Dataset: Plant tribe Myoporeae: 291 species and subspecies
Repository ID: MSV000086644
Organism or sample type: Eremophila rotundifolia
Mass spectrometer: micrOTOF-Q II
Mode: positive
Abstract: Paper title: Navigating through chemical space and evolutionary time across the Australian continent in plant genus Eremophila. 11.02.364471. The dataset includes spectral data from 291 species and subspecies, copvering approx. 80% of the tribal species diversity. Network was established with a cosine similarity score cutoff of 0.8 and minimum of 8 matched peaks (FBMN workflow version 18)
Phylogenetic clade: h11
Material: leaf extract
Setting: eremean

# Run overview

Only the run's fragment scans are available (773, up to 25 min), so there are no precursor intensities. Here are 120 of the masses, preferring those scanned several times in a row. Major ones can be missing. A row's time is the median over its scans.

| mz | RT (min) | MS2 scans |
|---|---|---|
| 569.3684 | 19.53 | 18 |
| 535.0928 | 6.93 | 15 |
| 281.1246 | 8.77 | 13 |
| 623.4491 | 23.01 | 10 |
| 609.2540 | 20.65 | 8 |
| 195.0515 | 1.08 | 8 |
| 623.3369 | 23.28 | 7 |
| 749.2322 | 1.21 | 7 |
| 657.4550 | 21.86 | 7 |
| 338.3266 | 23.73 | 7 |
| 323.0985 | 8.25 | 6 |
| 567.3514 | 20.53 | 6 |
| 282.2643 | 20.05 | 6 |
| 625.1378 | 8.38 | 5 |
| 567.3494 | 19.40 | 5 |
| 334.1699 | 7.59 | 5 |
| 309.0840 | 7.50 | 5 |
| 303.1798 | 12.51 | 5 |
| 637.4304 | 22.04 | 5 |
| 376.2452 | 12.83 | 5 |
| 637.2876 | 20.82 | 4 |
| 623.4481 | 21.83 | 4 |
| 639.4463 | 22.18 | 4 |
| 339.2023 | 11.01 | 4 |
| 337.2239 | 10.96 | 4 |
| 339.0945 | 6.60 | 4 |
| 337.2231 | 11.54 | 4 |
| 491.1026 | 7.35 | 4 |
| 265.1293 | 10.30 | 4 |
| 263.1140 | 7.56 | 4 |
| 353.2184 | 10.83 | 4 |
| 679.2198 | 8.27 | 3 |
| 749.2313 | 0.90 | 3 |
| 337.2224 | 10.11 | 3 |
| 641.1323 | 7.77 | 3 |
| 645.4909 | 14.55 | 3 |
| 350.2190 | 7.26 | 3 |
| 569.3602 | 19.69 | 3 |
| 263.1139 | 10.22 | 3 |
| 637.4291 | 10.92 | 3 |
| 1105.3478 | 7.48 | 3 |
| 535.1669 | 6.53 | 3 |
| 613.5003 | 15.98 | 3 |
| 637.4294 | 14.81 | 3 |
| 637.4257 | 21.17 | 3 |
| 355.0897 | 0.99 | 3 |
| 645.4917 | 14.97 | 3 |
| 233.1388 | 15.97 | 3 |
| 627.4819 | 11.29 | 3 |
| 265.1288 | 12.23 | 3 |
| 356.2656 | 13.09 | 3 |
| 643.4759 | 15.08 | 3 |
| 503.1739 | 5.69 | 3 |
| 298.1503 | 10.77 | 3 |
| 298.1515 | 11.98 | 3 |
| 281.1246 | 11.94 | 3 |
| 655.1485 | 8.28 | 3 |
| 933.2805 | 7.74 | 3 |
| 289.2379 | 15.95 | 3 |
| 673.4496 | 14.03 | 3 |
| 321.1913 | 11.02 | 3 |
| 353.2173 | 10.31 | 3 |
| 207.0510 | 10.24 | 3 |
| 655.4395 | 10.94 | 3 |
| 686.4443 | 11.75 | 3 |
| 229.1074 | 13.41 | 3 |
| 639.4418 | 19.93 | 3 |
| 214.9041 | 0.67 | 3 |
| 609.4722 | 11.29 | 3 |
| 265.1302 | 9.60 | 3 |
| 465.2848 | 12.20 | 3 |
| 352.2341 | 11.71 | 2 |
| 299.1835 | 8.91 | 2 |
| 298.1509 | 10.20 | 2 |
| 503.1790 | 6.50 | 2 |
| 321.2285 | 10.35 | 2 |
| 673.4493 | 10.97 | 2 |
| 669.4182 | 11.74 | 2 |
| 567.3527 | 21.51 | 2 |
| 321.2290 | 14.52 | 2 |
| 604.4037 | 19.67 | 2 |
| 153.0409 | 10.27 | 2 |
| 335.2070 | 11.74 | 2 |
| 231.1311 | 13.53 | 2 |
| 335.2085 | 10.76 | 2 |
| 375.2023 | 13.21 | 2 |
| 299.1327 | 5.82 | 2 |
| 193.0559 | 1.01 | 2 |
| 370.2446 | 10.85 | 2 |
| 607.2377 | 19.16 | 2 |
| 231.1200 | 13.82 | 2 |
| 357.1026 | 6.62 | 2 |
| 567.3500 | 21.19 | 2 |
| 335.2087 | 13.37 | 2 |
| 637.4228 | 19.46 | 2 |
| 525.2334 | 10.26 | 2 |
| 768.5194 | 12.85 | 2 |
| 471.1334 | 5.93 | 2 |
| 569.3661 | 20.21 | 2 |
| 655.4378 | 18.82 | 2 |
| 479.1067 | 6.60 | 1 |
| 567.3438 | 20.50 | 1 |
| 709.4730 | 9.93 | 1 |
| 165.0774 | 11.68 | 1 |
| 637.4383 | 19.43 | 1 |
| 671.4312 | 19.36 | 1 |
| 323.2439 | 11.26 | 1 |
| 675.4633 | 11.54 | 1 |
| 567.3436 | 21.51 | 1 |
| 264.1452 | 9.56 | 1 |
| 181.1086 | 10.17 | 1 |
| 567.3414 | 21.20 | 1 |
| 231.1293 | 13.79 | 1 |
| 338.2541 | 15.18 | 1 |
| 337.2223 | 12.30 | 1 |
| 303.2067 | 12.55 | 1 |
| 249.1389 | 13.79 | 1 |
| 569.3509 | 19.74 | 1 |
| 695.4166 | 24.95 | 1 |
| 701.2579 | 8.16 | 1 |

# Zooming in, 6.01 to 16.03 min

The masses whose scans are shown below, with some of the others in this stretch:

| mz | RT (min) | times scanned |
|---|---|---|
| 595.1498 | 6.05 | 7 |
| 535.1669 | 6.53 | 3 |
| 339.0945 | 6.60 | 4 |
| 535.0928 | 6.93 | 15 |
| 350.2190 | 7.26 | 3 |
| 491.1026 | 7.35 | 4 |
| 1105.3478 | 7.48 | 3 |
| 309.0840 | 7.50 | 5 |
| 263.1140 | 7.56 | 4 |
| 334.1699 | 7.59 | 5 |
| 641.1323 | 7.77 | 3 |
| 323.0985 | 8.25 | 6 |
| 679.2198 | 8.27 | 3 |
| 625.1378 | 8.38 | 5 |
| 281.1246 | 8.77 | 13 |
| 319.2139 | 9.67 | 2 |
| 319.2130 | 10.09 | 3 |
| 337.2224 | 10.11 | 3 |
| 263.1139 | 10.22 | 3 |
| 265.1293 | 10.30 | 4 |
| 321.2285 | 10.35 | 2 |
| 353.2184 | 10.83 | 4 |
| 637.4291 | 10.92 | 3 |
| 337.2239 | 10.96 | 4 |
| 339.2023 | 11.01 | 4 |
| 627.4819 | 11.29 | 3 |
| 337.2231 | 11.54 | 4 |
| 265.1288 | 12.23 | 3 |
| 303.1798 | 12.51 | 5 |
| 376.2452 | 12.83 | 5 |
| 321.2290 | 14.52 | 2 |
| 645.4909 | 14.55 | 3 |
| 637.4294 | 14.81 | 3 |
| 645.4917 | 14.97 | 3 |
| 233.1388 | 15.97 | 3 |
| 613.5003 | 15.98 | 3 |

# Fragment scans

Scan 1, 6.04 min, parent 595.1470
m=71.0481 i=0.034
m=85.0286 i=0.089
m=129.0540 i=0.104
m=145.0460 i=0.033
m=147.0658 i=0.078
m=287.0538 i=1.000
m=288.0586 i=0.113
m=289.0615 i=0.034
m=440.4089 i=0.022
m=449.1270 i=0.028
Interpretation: Tentatively Tiliroside, O=C(C=Cc1ccc(O)cc1)OCC1OC(Oc2c(-c3ccc(O)cc3)oc3cc(O)cc(O)c3c2=O)C(O)C(O)C1O or a related isomer (C30H26O13, [M+H]+). Estimated probability 0.66. Likely class: Flavonoids.
Chance of each structure for C30H26O13 [M+H]+: Tiliroside, O=C(C=Cc1ccc(O)cc1)OCC1OC(Oc2c(-c3ccc(O)cc3)oc3cc(O)cc(O)c3c2=O)C(O)C(O)C1O (38%) | something else (62%)
Annotated peaks: 287.0538 = C15H11O6+ | 147.0658 = C6H11O4+ | 129.0540 = C6H9O3+ | 85.0286 = C4H5O2+

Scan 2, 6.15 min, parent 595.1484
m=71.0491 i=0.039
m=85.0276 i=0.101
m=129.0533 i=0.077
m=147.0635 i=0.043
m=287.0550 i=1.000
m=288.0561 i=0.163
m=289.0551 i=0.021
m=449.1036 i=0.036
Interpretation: Tentatively Tiliroside, O=C(C=Cc1ccc(O)cc1)OCC1OC(Oc2c(-c3ccc(O)cc3)oc3cc(O)cc(O)c3c2=O)C(O)C(O)C1O or a related isomer (C30H26O13, [M+H]+). Estimated probability 0.66. Likely class: Flavonoids.
Chance of each structure for C30H26O13 [M+H]+: Tiliroside, O=C(C=Cc1ccc(O)cc1)OCC1OC(Oc2c(-c3ccc(O)cc3)oc3cc(O)cc(O)c3c2=O)C(O)C(O)C1O (38%) | something else (62%)
Annotated peaks: 287.0550 = C15H11O6+ | 147.0635 = C6H11O4+ | 129.0533 = C6H9O3+ | 85.0276 = C4H5O2+

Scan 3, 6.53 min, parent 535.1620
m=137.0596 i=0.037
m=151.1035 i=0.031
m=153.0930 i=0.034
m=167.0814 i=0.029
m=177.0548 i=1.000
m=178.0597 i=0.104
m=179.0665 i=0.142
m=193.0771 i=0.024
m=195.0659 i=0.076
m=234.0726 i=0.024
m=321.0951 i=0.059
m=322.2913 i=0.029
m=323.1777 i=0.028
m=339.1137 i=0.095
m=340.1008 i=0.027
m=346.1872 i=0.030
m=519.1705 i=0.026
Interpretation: C22H31O15+; most likely C22H30O15 as [M+H]+. No structure assigned. Estimated probability 0.80.
Chance of each structure for C22H30O15 [M+H]+: COc1ccc(C=CC(=O)OCC2OC(OCC(O)C(O)C(O)C(O)C(=O)O)C(O)C(O)C2O)cc1O (in silico) (13%) | something else (87%)
Annotated peaks: 321.0951 = C16H17O7+ | 195.0659 = C10H11O4+ | 177.0548 = C10H9O3+

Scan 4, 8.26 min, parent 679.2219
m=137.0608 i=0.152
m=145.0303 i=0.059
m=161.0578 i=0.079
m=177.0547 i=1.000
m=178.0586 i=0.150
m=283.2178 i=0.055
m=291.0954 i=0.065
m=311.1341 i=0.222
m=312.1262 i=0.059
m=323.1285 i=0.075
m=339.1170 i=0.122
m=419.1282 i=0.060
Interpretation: Tentative composition C32H39O16+. Estimated probability 0.78.
Annotated peaks: 339.1170 = C27H15+ | 323.1285 = C20H19O4+ | 311.1341 = C12H23O9+ | 177.0547 = C10H9O3+ | 161.0578 = C10H9O2+ | 137.0608 = C8H9O2+

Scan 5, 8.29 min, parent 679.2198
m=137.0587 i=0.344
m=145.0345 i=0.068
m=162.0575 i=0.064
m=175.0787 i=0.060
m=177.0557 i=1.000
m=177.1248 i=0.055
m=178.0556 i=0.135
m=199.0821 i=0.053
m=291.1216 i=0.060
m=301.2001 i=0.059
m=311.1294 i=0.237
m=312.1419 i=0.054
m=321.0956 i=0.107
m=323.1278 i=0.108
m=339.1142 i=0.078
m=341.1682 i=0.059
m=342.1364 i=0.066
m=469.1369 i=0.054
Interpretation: Tentative composition C32H39O16+. Estimated probability 0.78. Likely class: Cinnamic acids and derivatives.
Annotated peaks: 469.1369 = C21H25O12+ | 339.1142 = C27H15+ | 323.1278 = C20H19O4+ | 321.0956 = C16H17O7+ | 311.1294 = C19H19O4+ | 301.2001 = C16H29O5+ | 291.1216 = C16H19O5+ | 199.0821 = C6H15O7+ | 177.0557 = C10H9O3+ | 137.0587 = C8H9O2+

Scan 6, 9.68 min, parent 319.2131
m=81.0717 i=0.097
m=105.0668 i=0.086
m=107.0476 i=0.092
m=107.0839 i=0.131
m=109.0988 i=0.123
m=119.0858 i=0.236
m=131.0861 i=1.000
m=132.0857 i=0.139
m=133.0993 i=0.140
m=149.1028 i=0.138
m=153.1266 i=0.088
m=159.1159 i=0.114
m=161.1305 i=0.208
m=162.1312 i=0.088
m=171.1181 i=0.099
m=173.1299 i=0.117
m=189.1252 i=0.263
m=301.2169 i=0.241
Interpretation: Tentative composition C16H31O6+. The call may need more than this one scan. Estimated probability 0.62.
Annotated peaks: 189.1252 = C13H17O+ | 171.1181 = C13H15+ | 161.1305 = C12H17+ | 159.1159 = C12H15+ | 153.1266 = C10H17O+ | 133.0993 = C10H13+ | 131.0861 = C10H11+ | 119.0858 = C9H11+ | 107.0839 = C8H11+ | 107.0476 = C7H7O+ | 81.0717 = C6H9+

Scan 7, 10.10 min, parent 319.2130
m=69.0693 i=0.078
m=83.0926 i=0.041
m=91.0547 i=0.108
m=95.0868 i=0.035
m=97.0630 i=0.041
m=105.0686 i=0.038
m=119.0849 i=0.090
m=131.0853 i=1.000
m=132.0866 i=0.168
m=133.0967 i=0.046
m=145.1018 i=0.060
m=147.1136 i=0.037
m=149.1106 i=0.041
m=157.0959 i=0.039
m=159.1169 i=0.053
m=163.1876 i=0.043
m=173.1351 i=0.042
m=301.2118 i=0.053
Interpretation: Tentative composition C16H31O6+. The call may need more than this one scan. Estimated probability 0.56.
Annotated peaks: 159.1169 = C12H15+ | 145.1018 = C11H13+ | 131.0853 = C10H11+ | 119.0849 = C9H11+ | 97.0630 = C6H9O+ | 91.0547 = C7H7+ | 69.0693 = C5H9+

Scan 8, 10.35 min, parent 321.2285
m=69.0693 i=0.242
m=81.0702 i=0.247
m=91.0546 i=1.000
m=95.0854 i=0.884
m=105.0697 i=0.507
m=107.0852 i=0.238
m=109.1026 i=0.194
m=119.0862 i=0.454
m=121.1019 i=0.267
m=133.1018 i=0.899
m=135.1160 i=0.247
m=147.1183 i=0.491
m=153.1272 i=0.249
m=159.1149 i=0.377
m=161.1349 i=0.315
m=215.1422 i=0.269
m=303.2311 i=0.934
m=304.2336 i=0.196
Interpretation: Tentative composition C16H33O6+. The call may need more than this one scan. Estimated probability 0.59.
Annotated peaks: 159.1149 = C12H15+ | 153.1272 = C10H17O+ | 147.1183 = C11H15+ | 135.1160 = C10H15+ | 133.1018 = C10H13+ | 119.0862 = C9H11+ | 109.1026 = C8H13+ | 107.0852 = C8H11+ | 105.0697 = C8H9+ | 95.0854 = C7H11+ | 91.0546 = C7H7+ | 81.0702 = C6H9+ | 69.0693 = C5H9+

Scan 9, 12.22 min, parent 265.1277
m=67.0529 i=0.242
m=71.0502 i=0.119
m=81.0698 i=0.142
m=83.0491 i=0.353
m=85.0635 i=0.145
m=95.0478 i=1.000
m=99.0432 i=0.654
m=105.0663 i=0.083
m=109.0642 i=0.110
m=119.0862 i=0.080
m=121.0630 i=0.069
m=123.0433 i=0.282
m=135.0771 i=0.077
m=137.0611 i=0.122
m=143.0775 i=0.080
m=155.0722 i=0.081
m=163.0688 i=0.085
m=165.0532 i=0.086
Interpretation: Tentative composition C11H21O7+. Estimated probability 0.81.
Annotated peaks: 165.0532 = C9H9O3+ | 137.0611 = C8H9O2+ | 123.0433 = C7H7O2+ | 121.0630 = C8H9O+ | 119.0862 = C9H11+ | 109.0642 = C7H9O+ | 99.0432 = C5H7O2+ | 95.0478 = C6H7O+ | 85.0635 = C5H9O+ | 83.0491 = C5H7O+ | 81.0698 = C6H9+ | 71.0502 = C4H7O+ | 67.0529 = C5H7+

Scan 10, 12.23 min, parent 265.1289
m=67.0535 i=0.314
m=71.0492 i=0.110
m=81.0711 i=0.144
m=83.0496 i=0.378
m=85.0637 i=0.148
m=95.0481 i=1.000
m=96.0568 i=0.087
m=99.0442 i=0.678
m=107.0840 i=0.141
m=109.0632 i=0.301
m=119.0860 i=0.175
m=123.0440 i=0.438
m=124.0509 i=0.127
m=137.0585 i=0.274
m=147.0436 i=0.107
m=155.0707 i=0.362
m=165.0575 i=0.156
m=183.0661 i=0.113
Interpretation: Tentative composition C11H21O7+. Estimated probability 0.81.
Annotated peaks: 183.0661 = C9H11O4+ | 155.0707 = C8H11O3+ | 147.0436 = C9H7O2+ | 137.0585 = C8H9O2+ | 123.0440 = C7H7O2+ | 119.0860 = C9H11+ | 109.0632 = C7H9O+ | 107.0840 = C8H11+ | 99.0442 = C5H7O2+ | 95.0481 = C6H7O+ | 85.0637 = C5H9O+ | 83.0496 = C5H7O+ | 81.0711 = C6H9+ | 71.0492 = C4H7O+ | 67.0535 = C5H7+

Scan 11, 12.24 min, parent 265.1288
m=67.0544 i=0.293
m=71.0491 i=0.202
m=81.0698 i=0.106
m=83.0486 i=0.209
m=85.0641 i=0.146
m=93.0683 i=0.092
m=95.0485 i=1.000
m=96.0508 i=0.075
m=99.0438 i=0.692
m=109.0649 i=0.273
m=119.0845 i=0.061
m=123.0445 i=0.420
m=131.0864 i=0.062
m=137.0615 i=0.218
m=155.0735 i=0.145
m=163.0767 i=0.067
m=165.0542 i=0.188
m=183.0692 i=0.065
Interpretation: Tentative composition C11H21O7+. Estimated probability 0.81.
Annotated peaks: 165.0542 = C9H9O3+ | 163.0767 = C10H11O2+ | 131.0864 = C10H11+ | 123.0445 = C7H7O2+ | 119.0845 = C9H11+ | 109.0649 = C7H9O+ | 99.0438 = C5H7O2+ | 95.0485 = C6H7O+ | 93.0683 = C7H9+ | 85.0641 = C5H9O+ | 83.0486 = C5H7O+ | 81.0698 = C6H9+ | 71.0491 = C4H7O+ | 67.0544 = C5H7+

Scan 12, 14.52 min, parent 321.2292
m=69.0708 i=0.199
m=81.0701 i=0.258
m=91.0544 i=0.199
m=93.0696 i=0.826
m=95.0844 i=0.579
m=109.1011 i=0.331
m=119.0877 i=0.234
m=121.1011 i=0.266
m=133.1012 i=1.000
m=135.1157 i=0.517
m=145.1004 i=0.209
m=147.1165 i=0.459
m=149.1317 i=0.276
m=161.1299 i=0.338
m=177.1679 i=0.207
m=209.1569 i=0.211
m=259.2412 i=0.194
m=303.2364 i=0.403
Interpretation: Tentative composition C16H33O6+. The call may need more than this one scan. Estimated probability 0.58.
Annotated peaks: 149.1317 = C11H17+ | 147.1165 = C11H15+ | 145.1004 = C11H13+ | 135.1157 = C10H15+ | 133.1012 = C10H13+ | 109.1011 = C8H13+ | 95.0844 = C7H11+ | 93.0696 = C7H9+ | 91.0544 = C7H7+ | 81.0701 = C6H9+ | 69.0708 = C5H9+

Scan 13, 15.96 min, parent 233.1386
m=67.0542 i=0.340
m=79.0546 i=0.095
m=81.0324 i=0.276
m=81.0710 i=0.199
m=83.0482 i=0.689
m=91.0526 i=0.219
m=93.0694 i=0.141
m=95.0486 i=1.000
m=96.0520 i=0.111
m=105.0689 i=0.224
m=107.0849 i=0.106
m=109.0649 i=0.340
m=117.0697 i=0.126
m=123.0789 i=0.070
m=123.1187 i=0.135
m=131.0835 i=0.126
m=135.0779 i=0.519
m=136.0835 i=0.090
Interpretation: Tentative composition C11H21O5+. Estimated probability 0.68.
Annotated peaks: 131.0835 = C10H11+ | 123.0789 = C8H11O+ | 117.0697 = C9H9+ | 109.0649 = C7H9O+ | 107.0849 = C8H11+ | 105.0689 = C8H9+ | 95.0486 = C6H7O+ | 93.0694 = C7H9+ | 91.0526 = C7H7+ | 83.0482 = C5H7O+ | 81.0710 = C6H9+ | 81.0324 = C5H5O+ | 79.0546 = C6H7+ | 67.0542 = C5H7+

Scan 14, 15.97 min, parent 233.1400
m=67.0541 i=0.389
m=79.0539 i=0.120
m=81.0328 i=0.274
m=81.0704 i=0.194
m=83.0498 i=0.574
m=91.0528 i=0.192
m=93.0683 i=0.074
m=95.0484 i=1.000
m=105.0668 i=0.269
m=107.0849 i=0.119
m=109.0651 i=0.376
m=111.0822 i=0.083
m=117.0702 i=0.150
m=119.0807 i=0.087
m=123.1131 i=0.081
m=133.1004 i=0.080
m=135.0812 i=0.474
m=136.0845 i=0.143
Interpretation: Tentative composition C11H21O5+. Estimated probability 0.68.
Annotated peaks: 135.0812 = C9H11O+ | 133.1004 = C10H13+ | 117.0702 = C9H9+ | 111.0822 = C7H11O+ | 109.0651 = C7H9O+ | 107.0849 = C8H11+ | 95.0484 = C6H7O+ | 93.0683 = C7H9+ | 91.0528 = C7H7+ | 83.0498 = C5H7O+ | 81.0704 = C6H9+ | 81.0328 = C5H5O+ | 79.0539 = C6H7+ | 67.0541 = C5H7+

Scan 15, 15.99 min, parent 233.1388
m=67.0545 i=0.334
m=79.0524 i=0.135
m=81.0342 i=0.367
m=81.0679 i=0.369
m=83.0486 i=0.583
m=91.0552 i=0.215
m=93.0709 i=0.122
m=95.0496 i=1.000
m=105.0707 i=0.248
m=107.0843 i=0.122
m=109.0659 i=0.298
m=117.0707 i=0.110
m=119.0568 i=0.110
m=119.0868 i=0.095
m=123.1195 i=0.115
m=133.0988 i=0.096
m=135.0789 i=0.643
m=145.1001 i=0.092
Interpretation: Tentative composition C11H21O5+. Estimated probability 0.68.
Annotated peaks: 135.0789 = C9H11O+ | 119.0868 = C9H11+ | 117.0707 = C9H9+ | 109.0659 = C7H9O+ | 107.0843 = C8H11+ | 105.0707 = C8H9+ | 95.0496 = C6H7O+ | 93.0709 = C7H9+ | 91.0552 = C7H7+ | 83.0486 = C5H7O+ | 81.0679 = C6H9+ | 81.0342 = C5H5O+ | 79.0524 = C6H7+ | 67.0545 = C5H7+

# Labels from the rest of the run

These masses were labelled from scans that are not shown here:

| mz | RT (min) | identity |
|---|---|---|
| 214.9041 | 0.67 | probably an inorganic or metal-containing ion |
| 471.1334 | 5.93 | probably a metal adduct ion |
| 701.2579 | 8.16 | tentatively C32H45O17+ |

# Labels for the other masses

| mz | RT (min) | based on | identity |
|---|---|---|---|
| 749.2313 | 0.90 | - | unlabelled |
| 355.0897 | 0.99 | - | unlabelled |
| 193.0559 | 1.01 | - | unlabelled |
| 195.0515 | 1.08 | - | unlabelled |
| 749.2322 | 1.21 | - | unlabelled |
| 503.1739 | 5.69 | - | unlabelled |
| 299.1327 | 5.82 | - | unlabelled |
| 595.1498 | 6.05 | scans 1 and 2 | tentatively Tiliroside or an isomer, C30H26O13 [M+H]+ |
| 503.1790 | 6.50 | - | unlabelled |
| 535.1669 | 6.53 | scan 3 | probably C22H30O15 [M+H]+ |
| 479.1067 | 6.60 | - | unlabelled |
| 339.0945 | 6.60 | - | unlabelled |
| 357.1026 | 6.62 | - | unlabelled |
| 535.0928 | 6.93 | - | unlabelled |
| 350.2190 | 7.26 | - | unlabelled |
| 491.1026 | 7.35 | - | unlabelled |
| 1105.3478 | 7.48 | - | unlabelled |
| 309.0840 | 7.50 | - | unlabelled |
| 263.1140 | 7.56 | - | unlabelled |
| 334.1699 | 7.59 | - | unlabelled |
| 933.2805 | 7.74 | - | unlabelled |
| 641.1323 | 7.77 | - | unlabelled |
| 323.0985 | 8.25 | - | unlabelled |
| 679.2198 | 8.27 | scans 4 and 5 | tentatively C32H39O16+ |
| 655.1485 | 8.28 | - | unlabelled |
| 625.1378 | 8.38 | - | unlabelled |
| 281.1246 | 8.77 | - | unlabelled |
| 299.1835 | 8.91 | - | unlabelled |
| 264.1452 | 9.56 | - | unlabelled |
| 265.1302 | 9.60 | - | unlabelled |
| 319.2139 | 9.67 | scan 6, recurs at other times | tentatively C16H31O6+ (perhaps background, or a peak's tail) |
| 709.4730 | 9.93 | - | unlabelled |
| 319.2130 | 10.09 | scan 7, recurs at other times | tentatively C16H31O6+ (perhaps background, or a peak's tail) |
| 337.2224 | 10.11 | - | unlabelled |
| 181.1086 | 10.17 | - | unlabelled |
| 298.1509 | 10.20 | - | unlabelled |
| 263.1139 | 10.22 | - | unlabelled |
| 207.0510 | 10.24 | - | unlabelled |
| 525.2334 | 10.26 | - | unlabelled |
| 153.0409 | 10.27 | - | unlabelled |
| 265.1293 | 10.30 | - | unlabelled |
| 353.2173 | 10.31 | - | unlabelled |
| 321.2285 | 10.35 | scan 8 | tentatively C16H33O6+ |
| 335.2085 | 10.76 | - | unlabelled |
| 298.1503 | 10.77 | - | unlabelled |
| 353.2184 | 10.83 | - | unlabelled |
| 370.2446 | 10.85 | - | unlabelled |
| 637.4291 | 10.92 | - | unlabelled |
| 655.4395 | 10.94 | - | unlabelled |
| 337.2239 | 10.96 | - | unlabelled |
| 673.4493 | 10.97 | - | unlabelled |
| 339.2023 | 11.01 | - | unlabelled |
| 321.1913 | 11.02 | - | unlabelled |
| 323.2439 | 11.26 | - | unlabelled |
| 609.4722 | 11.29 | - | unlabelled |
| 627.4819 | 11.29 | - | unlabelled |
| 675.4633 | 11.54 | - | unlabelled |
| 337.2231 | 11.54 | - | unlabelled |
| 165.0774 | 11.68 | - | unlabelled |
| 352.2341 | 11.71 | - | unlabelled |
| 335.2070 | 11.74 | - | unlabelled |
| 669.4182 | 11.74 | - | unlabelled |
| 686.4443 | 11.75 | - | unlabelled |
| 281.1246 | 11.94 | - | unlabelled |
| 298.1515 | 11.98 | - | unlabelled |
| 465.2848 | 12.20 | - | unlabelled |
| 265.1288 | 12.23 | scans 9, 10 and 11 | tentatively C11H21O7+ |
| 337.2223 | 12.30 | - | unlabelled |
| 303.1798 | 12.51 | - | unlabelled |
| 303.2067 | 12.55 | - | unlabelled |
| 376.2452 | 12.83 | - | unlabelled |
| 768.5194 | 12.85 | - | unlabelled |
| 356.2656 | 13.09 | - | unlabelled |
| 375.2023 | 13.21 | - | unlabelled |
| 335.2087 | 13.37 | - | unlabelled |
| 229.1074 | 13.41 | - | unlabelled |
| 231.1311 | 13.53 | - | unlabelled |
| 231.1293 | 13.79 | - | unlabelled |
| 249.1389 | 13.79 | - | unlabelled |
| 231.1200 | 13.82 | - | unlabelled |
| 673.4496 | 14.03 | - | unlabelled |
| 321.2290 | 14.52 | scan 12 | tentatively C16H33O6+ |
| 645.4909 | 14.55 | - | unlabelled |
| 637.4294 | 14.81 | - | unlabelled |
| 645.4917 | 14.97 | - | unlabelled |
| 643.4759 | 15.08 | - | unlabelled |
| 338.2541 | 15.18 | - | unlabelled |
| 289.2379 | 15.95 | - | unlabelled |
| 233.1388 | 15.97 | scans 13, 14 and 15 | tentatively C11H21O5+ |
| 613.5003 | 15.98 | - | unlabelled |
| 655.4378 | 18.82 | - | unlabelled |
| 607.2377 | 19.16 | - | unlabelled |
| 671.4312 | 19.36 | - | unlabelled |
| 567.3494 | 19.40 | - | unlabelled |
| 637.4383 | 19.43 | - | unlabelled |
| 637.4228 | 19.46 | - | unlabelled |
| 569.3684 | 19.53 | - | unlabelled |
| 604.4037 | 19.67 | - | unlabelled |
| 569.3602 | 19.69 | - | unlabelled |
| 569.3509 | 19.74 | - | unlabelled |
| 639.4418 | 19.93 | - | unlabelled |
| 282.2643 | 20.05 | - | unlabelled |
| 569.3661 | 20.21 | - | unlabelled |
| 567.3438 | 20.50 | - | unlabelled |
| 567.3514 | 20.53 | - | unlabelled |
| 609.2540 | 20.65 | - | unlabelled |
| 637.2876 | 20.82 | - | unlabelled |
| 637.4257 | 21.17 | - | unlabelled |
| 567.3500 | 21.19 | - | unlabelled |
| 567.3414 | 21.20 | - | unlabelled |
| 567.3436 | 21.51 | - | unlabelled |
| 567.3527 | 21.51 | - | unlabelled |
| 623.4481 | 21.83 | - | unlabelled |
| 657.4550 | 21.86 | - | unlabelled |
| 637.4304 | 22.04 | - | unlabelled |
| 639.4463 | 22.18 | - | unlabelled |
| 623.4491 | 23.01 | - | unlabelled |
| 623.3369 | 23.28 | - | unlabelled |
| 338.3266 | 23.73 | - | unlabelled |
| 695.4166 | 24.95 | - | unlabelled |